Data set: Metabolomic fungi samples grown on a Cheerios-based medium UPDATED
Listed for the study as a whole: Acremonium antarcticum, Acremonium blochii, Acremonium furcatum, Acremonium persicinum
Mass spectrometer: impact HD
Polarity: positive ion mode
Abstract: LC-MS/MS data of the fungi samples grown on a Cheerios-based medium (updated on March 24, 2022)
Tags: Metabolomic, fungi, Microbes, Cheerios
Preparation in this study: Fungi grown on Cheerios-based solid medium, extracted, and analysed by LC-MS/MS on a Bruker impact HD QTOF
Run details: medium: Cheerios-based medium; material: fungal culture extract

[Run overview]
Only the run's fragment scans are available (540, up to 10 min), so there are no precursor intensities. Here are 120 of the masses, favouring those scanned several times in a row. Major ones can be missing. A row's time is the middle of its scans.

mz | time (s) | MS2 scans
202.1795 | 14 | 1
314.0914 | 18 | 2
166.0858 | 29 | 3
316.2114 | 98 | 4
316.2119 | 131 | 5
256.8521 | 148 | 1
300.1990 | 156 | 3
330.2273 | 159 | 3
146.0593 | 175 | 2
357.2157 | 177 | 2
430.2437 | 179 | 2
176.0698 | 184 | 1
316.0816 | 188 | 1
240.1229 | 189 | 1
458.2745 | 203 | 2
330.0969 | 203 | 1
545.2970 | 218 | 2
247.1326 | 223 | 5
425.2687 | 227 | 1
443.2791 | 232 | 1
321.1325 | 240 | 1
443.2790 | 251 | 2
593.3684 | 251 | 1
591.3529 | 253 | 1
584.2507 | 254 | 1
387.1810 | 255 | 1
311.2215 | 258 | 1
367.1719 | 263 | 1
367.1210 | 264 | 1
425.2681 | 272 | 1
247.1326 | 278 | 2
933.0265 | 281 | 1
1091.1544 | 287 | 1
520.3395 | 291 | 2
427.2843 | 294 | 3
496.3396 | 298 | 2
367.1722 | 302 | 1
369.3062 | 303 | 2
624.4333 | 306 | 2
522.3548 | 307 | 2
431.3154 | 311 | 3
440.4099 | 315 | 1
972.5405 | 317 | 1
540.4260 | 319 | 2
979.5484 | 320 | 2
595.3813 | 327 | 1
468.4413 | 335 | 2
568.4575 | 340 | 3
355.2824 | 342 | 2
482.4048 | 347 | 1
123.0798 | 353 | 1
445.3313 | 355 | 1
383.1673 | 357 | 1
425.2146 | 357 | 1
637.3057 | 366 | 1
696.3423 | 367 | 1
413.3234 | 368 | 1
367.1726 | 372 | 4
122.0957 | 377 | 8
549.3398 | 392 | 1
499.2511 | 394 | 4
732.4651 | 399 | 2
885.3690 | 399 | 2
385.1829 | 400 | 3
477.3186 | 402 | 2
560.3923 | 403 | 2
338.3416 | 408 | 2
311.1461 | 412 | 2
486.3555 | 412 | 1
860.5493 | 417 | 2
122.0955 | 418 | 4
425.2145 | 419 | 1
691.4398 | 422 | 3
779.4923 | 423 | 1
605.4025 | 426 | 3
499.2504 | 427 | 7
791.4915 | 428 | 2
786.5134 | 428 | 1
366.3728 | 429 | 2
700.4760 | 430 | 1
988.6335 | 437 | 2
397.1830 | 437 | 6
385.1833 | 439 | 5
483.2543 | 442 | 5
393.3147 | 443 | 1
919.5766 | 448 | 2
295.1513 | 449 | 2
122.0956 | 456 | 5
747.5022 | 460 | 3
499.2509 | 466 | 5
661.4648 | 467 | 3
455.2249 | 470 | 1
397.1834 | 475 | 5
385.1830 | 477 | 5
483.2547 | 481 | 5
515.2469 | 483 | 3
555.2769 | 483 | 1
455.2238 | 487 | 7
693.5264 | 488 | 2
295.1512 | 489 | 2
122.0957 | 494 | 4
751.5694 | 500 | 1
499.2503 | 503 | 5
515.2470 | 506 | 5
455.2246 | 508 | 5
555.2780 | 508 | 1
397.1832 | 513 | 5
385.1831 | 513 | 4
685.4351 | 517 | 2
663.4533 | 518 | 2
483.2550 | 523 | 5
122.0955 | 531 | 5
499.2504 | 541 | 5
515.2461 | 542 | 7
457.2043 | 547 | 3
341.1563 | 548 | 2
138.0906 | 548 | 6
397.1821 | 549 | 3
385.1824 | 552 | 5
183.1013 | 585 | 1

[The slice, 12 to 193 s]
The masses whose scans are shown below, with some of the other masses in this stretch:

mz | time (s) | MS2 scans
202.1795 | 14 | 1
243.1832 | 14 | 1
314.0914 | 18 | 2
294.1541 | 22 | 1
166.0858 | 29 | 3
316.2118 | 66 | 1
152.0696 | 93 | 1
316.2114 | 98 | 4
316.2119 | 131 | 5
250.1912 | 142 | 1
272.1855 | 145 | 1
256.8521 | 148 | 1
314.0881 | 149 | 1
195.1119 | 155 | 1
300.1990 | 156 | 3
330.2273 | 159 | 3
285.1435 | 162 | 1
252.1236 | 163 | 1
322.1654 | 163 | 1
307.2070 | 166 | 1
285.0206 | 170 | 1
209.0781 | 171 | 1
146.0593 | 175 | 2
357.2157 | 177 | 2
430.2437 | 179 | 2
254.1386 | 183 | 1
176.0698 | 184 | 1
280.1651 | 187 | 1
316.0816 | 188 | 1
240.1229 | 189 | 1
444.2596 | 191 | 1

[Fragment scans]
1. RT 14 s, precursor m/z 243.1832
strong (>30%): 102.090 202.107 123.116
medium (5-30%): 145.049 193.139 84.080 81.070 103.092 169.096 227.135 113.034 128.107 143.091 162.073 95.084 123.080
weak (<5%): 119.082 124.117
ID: Low-mass fragments fit 128.107 C7H14NO+, 123.116 C9H15+, 84.080 C5H10N+, 81.070 C6H9+.

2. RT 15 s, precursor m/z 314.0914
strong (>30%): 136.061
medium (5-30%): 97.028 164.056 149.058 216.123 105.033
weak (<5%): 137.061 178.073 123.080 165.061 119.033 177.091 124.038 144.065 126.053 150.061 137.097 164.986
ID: Ion C11H16N5O4S+, likely [M+H]+ of C11H15N5O4S; structure open.
Peak formulas, by exact mass: 216.123 = C11H14N5+; 164.056 = C6H6N5O+; 105.033 = C7H5O+; 97.028 = C5H5O2+

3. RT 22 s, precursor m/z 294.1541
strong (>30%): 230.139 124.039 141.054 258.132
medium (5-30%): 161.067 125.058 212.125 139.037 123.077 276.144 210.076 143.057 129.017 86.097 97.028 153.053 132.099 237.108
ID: Ion C12H24NO7+, likely [M+H]+ of C12H23NO7; structure open.
Peak formulas, by exact mass: 276.144 = C12H22NO6+; 258.132 = C12H20NO5+; 210.076 = C10H12NO4+; 153.053 = C8H9O3+; 141.054 = C7H9O3+; 129.017 = C5H5O4+; 125.058 = C7H9O2+; 124.039 = C6H6NO2+; 97.028 = C5H5O2+; 86.097 = C5H12N+

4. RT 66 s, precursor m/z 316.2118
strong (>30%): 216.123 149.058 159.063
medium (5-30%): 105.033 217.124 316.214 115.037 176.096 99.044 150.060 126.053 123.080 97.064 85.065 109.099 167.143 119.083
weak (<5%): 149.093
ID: Tentatively COC(=O)CCC(=O)OCCN1C(C)(C)CC(O)CC1(C)C or a related isomer (C16H29NO5, [M+H]+).
Peak formulas, by exact mass: 316.214 = precursor; 216.123 = C10H18NO4+; 167.143 = C11H19O+; 159.063 = C7H11O4+; 149.058 = C9H9O2+; 126.053 = C6H8NO2+; 105.033 = C7H5O+; 99.044 = C5H7O2+; 97.064 = C6H9O+; 85.065 = C5H9O+
Chance of each structure for C16H29NO5 [M+H]+: COC(=O)CCC(=O)OCCN1C(C)(C)CC(O)CC1(C)C 41%; C=C(CC(=O)OC)OOCCN1C(C)(C)CC(O)CC1(C)C 7%; COC(=O)CCC(=O)OCCN1C(C)(C)CCC(O)C1(C)C 5%; none of these 47%

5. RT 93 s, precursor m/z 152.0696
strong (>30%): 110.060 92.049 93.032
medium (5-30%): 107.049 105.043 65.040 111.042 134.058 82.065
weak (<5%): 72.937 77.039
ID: Ion C8H10NO2+, likely [M+H]+ of C8H9NO2; structure open.
Peak formulas, by exact mass: 110.060 = C6H8NO+; 107.049 = C7H7O+; 93.032 = C6H5O+; 92.049 = C6H6N+; 82.065 = C5H8N+; 77.039 = C6H5+
Chance of each structure for C8H9NO2 [M+H]+: Acetaminophen, CC(=O)Nc1ccc(O)cc1 41%; 2-Acetamidophenol, CC(=O)Nc1ccccc1O 18%; none of these 41%

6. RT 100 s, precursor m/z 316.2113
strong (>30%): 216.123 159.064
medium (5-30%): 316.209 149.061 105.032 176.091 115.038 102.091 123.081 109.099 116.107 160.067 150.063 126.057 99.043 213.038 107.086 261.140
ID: Tentatively COC(=O)CCC(=O)OCCN1C(C)(C)CC(O)CC1(C)C or a related isomer (C16H29NO5, [M+H]+).
Peak formulas, by exact mass: 316.209 = precursor; 216.123 = C10H18NO4+; 176.091 = C7H14NO4+; 159.064 = C7H11O4+; 116.107 = C6H14NO+; 115.038 = C5H7O3+; 107.086 = C8H11+; 105.032 = C7H5O+; 102.091 = C5H12NO+; 99.043 = C5H7O2+
Chance of each structure for C16H29NO5 [M+H]+: COC(=O)CCC(=O)OCCN1C(C)(C)CC(O)CC1(C)C 41%; C=C(CC(=O)OC)OOCCN1C(C)(C)CC(O)CC1(C)C 7%; COC(=O)CCC(=O)OCCN1C(C)(C)CCC(O)C1(C)C 5%; none of these 47%

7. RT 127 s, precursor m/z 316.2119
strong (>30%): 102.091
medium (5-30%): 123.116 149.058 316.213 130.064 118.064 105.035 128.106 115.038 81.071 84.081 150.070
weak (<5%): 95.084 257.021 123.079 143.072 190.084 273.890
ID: Ion C16H30NO5+, likely [M+H]+ of C16H29NO5; structure open. Likely class: Fatty Acyls.
Peak formulas, by exact mass: 316.213 = precursor; 149.058 = C9H9O2+; 130.064 = C9H8N+; 128.106 = C7H14NO+; 123.116 = C9H15+; 118.064 = C8H8N+; 115.038 = C5H7O3+; 102.091 = C5H12NO+; 95.084 = C7H11+; 84.081 = C5H10N+
Chance of each structure for C16H29NO5 [M+H]+: COC(=O)CCC(=O)OCCN1C(C)(C)CC(O)CC1(C)C 21%; COC(=O)CCC(=O)OC1CC(C)(C)N(CCO)C(C)(C)C1 (in silico) 6%; none of these 73%

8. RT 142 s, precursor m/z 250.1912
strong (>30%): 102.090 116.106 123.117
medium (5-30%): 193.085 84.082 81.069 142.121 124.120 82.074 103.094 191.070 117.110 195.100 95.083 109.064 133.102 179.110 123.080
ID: Ranked ion formulas (unconfirmed): C14H24N3O+, score 0.51. The first would be C14H23N3O as [M+H]+. Assuming C14H24N3O+: peaks explained: 142.121 C8H16NO+, 133.102 C10H13+, 123.117 C9H15+, 116.106 C6H14NO+, 109.064 C7H9O+, 102.090 C5H12NO+, 81.069 C6H9+.

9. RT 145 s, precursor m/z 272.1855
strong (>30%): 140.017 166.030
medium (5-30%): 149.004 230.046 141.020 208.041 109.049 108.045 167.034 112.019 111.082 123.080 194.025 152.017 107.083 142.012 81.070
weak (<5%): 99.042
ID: Low-mass fragments fit 109.049 C3H9O4+, 81.070 C6H9+.

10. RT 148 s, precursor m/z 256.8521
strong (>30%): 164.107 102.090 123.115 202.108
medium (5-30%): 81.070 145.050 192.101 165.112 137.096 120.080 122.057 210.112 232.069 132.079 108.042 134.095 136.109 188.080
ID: Not annotated.

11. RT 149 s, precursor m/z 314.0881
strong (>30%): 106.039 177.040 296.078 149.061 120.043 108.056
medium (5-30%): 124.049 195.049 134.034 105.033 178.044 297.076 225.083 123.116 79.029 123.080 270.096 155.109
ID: [M+H]+ of C14H11N5O4, probably 4-[(2,4-dioxo-1H-pteridin-6-yl)methylamino]benzoic acid, O=C(O)c1ccc(NCc2cnc3[nH]c(=O)[nH]c(=O)c3n2)cc1.
Peak formulas, by exact mass: 296.078 = C14H10N5O3+; 270.096 = C13H12N5O2+; 195.049 = C7H7N4O3+; 177.040 = C7H5N4O2+ from *Cc1cnc2[nH]c(=O)[nH]c(=O)c2n1; 134.034 = C6H4N3O+; 124.049 = C5H6N3O+; 120.043 = C7H6NO+; 108.056 = C5H6N3+; 106.039 = C5H4N3+; 105.033 = C7H5O+ benzoyl; 79.029 = C4H3N2+
Chance of each structure for C14H11N5O4 [M+H]+: 4-[(2,4-dioxo-1H-pteridin-6-yl)methylamino]benzoic acid, O=C(O)c1ccc(NCc2cnc3[nH]c(=O)[nH]c(=O)c3n2)cc1 72%; none of these 28%

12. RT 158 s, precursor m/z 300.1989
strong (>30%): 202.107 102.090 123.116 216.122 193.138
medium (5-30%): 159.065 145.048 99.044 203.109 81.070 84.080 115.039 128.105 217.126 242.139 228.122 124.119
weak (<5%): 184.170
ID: Reads as magnesium adduct ion (MgC12H31NO4Na+).

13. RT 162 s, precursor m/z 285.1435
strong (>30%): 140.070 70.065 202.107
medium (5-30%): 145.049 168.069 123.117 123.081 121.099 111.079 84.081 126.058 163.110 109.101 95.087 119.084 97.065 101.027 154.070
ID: Ranked ion formulas (unconfirmed): C13H21N2O5+, score 0.33. Low-mass fragments fit 123.117 C9H15+, 109.101 C8H13+, 97.065 C6H9O+, 84.081 C5H10N+, 70.065 C4H8N+. Often a marker: 70.065 (proline immonium); isomers are possible.

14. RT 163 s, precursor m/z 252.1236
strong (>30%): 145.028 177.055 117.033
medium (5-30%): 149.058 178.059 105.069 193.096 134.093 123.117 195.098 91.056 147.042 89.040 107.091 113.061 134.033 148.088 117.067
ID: Reads as calcium adduct ion (CaC7H22N3O4+).

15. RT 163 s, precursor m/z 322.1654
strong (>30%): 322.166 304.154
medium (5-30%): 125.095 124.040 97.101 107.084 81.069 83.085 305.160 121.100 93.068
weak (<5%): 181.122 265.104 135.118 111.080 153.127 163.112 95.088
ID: Composition C17H24NO5+; not identified further.
Peak formulas, by exact mass: 322.166 = precursor; 304.154 = C17H22NO4+; 265.104 = C14H17O5+; 181.122 = C11H17O2+; 153.127 = C10H17O+; 125.095 = C8H13O+; 124.040 = C6H6NO2+; 121.100 = C9H13+; 111.080 = C7H11O+; 107.084 = C8H11+; 97.101 = C7H13+; 83.085 = C6H11+; 81.069 = C6H9+

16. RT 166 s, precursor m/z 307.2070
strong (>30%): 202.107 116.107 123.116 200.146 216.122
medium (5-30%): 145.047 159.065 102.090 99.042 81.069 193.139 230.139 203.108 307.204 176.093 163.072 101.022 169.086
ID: Low-mass fragments fit 123.116 C9H15+, 116.107 C6H14NO+, 81.069 C6H9+.

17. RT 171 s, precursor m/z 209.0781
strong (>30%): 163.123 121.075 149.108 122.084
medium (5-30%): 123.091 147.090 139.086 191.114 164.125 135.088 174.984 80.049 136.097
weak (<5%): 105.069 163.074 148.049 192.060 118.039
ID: Low-mass fragments fit 80.049 C5H6N+.

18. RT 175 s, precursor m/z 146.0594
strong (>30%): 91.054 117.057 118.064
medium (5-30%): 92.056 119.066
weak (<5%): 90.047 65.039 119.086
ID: Composition C9H8NO+; not identified further.
Peak formulas, by exact mass: 118.064 = C8H8N+; 117.057 = C8H7N+•; 91.054 = C7H7+

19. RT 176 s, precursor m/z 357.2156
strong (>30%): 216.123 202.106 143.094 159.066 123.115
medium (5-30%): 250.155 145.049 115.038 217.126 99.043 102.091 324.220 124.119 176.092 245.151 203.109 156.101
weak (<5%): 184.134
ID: Reads as magnesium adduct ion (MgC17H34N2O2Cl+).

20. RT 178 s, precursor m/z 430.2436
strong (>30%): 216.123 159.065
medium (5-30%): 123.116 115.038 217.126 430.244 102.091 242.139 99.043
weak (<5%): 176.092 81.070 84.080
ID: [M+H]+ of C21H35NO8, probably COC(=O)CCC(=O)OCCN1C(C)(C)CC(OC(=O)CCC(=O)OC)CC1(C)C.
Peak formulas, by exact mass: 430.244 = precursor; 242.139 = C12H20NO4+; 216.123 = C10H18NO4+; 159.065 = C7H11O4+ from *CCOC(=O)CCC(=O)OC; 123.116 = C9H15+; 115.038 = C5H7O3+ from *C(=O)CCC(=O)OC; 102.091 = C5H12NO+; 99.043 = C5H7O2+
Chance of each structure for C21H35NO8 [M+H]+: COC(=O)CCC(=O)OCCN1C(C)(C)CC(OC(=O)CCC(=O)OC)CC1(C)C 78%; none of these 22%

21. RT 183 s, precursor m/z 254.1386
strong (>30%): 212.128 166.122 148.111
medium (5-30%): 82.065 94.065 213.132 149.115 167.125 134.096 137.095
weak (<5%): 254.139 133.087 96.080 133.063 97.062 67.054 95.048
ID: Composition C13H20NO4+; not identified further.
Peak formulas, by exact mass: 254.139 = precursor; 212.128 = C11H18NO3+; 166.122 = C10H16NO+; 148.111 = C10H14N+; 137.095 = C9H13O+; 134.096 = C9H12N+; 94.065 = C6H8N+; 82.065 = C5H8N+

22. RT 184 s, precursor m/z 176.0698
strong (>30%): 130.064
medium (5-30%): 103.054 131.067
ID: [M+H]+ of C10H9NO2, probably Indole-3-acetic acid, O=C(O)Cc1c[nH]c2ccccc12. Likely class: Indoles and derivatives.
Peak formulas, by exact mass: 130.064 = C9H8N+ indolylmethyl (quinolinium); 103.054 = C8H7+
Chance of each structure for C10H9NO2 [M+H]+: Indole-3-acetic acid, O=C(O)Cc1c[nH]c2ccccc12 71%; none of these 29%

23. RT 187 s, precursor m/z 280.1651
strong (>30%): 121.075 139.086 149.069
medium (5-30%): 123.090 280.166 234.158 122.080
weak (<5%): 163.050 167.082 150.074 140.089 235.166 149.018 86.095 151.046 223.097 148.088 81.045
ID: Ion C14H22N3O3+, likely [M+H]+ of C14H21N3O3; structure open.
Peak formulas, by exact mass: 280.166 = precursor; 234.158 = C13H20N3O+; 167.082 = C8H11N2O2+; 163.050 = C8H7N2O2+; 149.069 = C8H9N2O+; 139.086 = C7H11N2O+; 121.075 = C7H9N2+
Chance of each structure for C14H21N3O3 [M+H]+: Cc1nc(C)c(C(=O)NC(CC(C)C)C(=O)O)nc1C 6%; CCC(C)C(NC(=O)c1nc(C)c(C)nc1C)C(=O)O 4%; none of these 90%

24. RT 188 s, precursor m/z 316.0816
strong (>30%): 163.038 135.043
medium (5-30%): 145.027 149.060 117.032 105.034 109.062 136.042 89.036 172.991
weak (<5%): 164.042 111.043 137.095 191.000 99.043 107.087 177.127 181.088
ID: Composition C16H14NO6+; not identified further. Likely class: Cinnamic acids and derivatives.
Peak formulas, by exact mass: 163.038 = C9H7O3+; 149.060 = C9H9O2+; 145.027 = C9H5O2+; 135.043 = C8H7O2+; 117.032 = C8H5O+; 111.043 = C6H7O2+; 105.034 = C7H5O+

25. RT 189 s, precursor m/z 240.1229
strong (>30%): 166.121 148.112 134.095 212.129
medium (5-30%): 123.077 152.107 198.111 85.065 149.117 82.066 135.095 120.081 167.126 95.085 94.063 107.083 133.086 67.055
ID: Ion C12H18NO4+, likely [M+H]+ of C12H17NO4; structure open.
Peak formulas, by exact mass: 198.111 = C10H16NO3+; 166.121 = C10H16NO+; 152.107 = C9H14NO+; 148.112 = C10H14N+; 134.095 = C9H12N+; 133.086 = C6H13O3+; 120.081 = C8H10N+; 95.085 = C7H11+; 85.065 = C5H9O+; 82.066 = C5H8N+; 67.055 = C5H7+

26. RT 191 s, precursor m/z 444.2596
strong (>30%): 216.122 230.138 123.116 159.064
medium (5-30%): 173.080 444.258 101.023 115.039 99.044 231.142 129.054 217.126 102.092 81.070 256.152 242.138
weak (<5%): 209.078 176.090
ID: Best ion formula, uncertain: C22H38NO8+.
Peak formulas, by exact mass: 444.258 = precursor; 256.152 = C13H22NO4+; 242.138 = C12H20NO4+; 230.138 = C11H20NO4+; 216.122 = C10H18NO4+; 176.090 = C7H14NO4+; 173.080 = C8H13O4+; 159.064 = C7H11O4+; 129.054 = C6H9O3+; 123.116 = C9H15+; 115.039 = C5H7O3+; 102.092 = C5H12NO+; 101.023 = C4H5O3+; 99.044 = C5H7O2+; 81.070 = C6H9+
Chance of each structure for C22H37NO8 [M+H]+: CCOC(=O)CCC(=O)OCCN1C(C)(C)CC(OC(=O)CCC(=O)OC)CC1(C)C (in silico) 12%; none of these 88%

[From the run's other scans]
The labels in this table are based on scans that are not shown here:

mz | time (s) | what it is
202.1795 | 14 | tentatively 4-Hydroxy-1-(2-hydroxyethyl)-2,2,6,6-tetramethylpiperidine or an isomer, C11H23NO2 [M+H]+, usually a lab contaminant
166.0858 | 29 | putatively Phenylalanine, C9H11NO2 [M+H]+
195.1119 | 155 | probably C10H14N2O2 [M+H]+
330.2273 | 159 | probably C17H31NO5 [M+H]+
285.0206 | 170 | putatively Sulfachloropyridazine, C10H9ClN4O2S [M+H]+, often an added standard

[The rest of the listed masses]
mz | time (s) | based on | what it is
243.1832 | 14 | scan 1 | unassigned
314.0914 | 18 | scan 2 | probably C11H15N5O4S [M+H]+
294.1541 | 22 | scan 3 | probably C12H23NO7 [M+H]+
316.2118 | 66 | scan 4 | tentatively COC(=O)CCC(=O)OCCN1C(C)(C)CC(O)CC1(C)C or an isomer, C16H29NO5 [M+H]+, usually a lab contaminant
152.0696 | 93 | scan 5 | probably C8H9NO2 [M+H]+
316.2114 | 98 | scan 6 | tentatively COC(=O)CCC(=O)OCCN1C(C)(C)CC(O)CC1(C)C or an isomer, C16H29NO5 [M+H]+, usually a lab contaminant
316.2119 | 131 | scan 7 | probably C16H29NO5 [M+H]+
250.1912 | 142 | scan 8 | unassigned
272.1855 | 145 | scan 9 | unassigned
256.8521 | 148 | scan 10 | unassigned
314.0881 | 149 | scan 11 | likely 4-[(2,4-dioxo-1H-pteridin-6-yl)methylamino]benzoic acid, C14H11N5O4 [M+H]+
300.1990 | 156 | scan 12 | probably a magnesium adduct ion
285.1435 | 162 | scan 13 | unassigned
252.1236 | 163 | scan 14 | probably a calcium adduct ion
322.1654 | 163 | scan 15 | C17H24NO5+
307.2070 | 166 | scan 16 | unassigned
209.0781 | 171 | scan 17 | unassigned
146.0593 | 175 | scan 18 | C9H8NO+
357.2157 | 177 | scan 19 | probably a magnesium adduct ion
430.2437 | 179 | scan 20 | likely COC(=O)CCC(=O)OCCN1C(C)(C)CC(OC(=O)CCC(=O)OC)CC1(C)C, C21H35NO8 [M+H]+, usually a lab contaminant
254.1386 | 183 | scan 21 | C13H20NO4+
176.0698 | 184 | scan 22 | likely Indole-3-acetic acid, C10H9NO2 [M+H]+
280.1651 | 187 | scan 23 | probably C14H21N3O3 [M+H]+
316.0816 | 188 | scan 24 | C16H14NO6+
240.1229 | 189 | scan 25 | probably C12H17NO4 [M+H]+
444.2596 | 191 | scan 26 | tentatively C22H38NO8+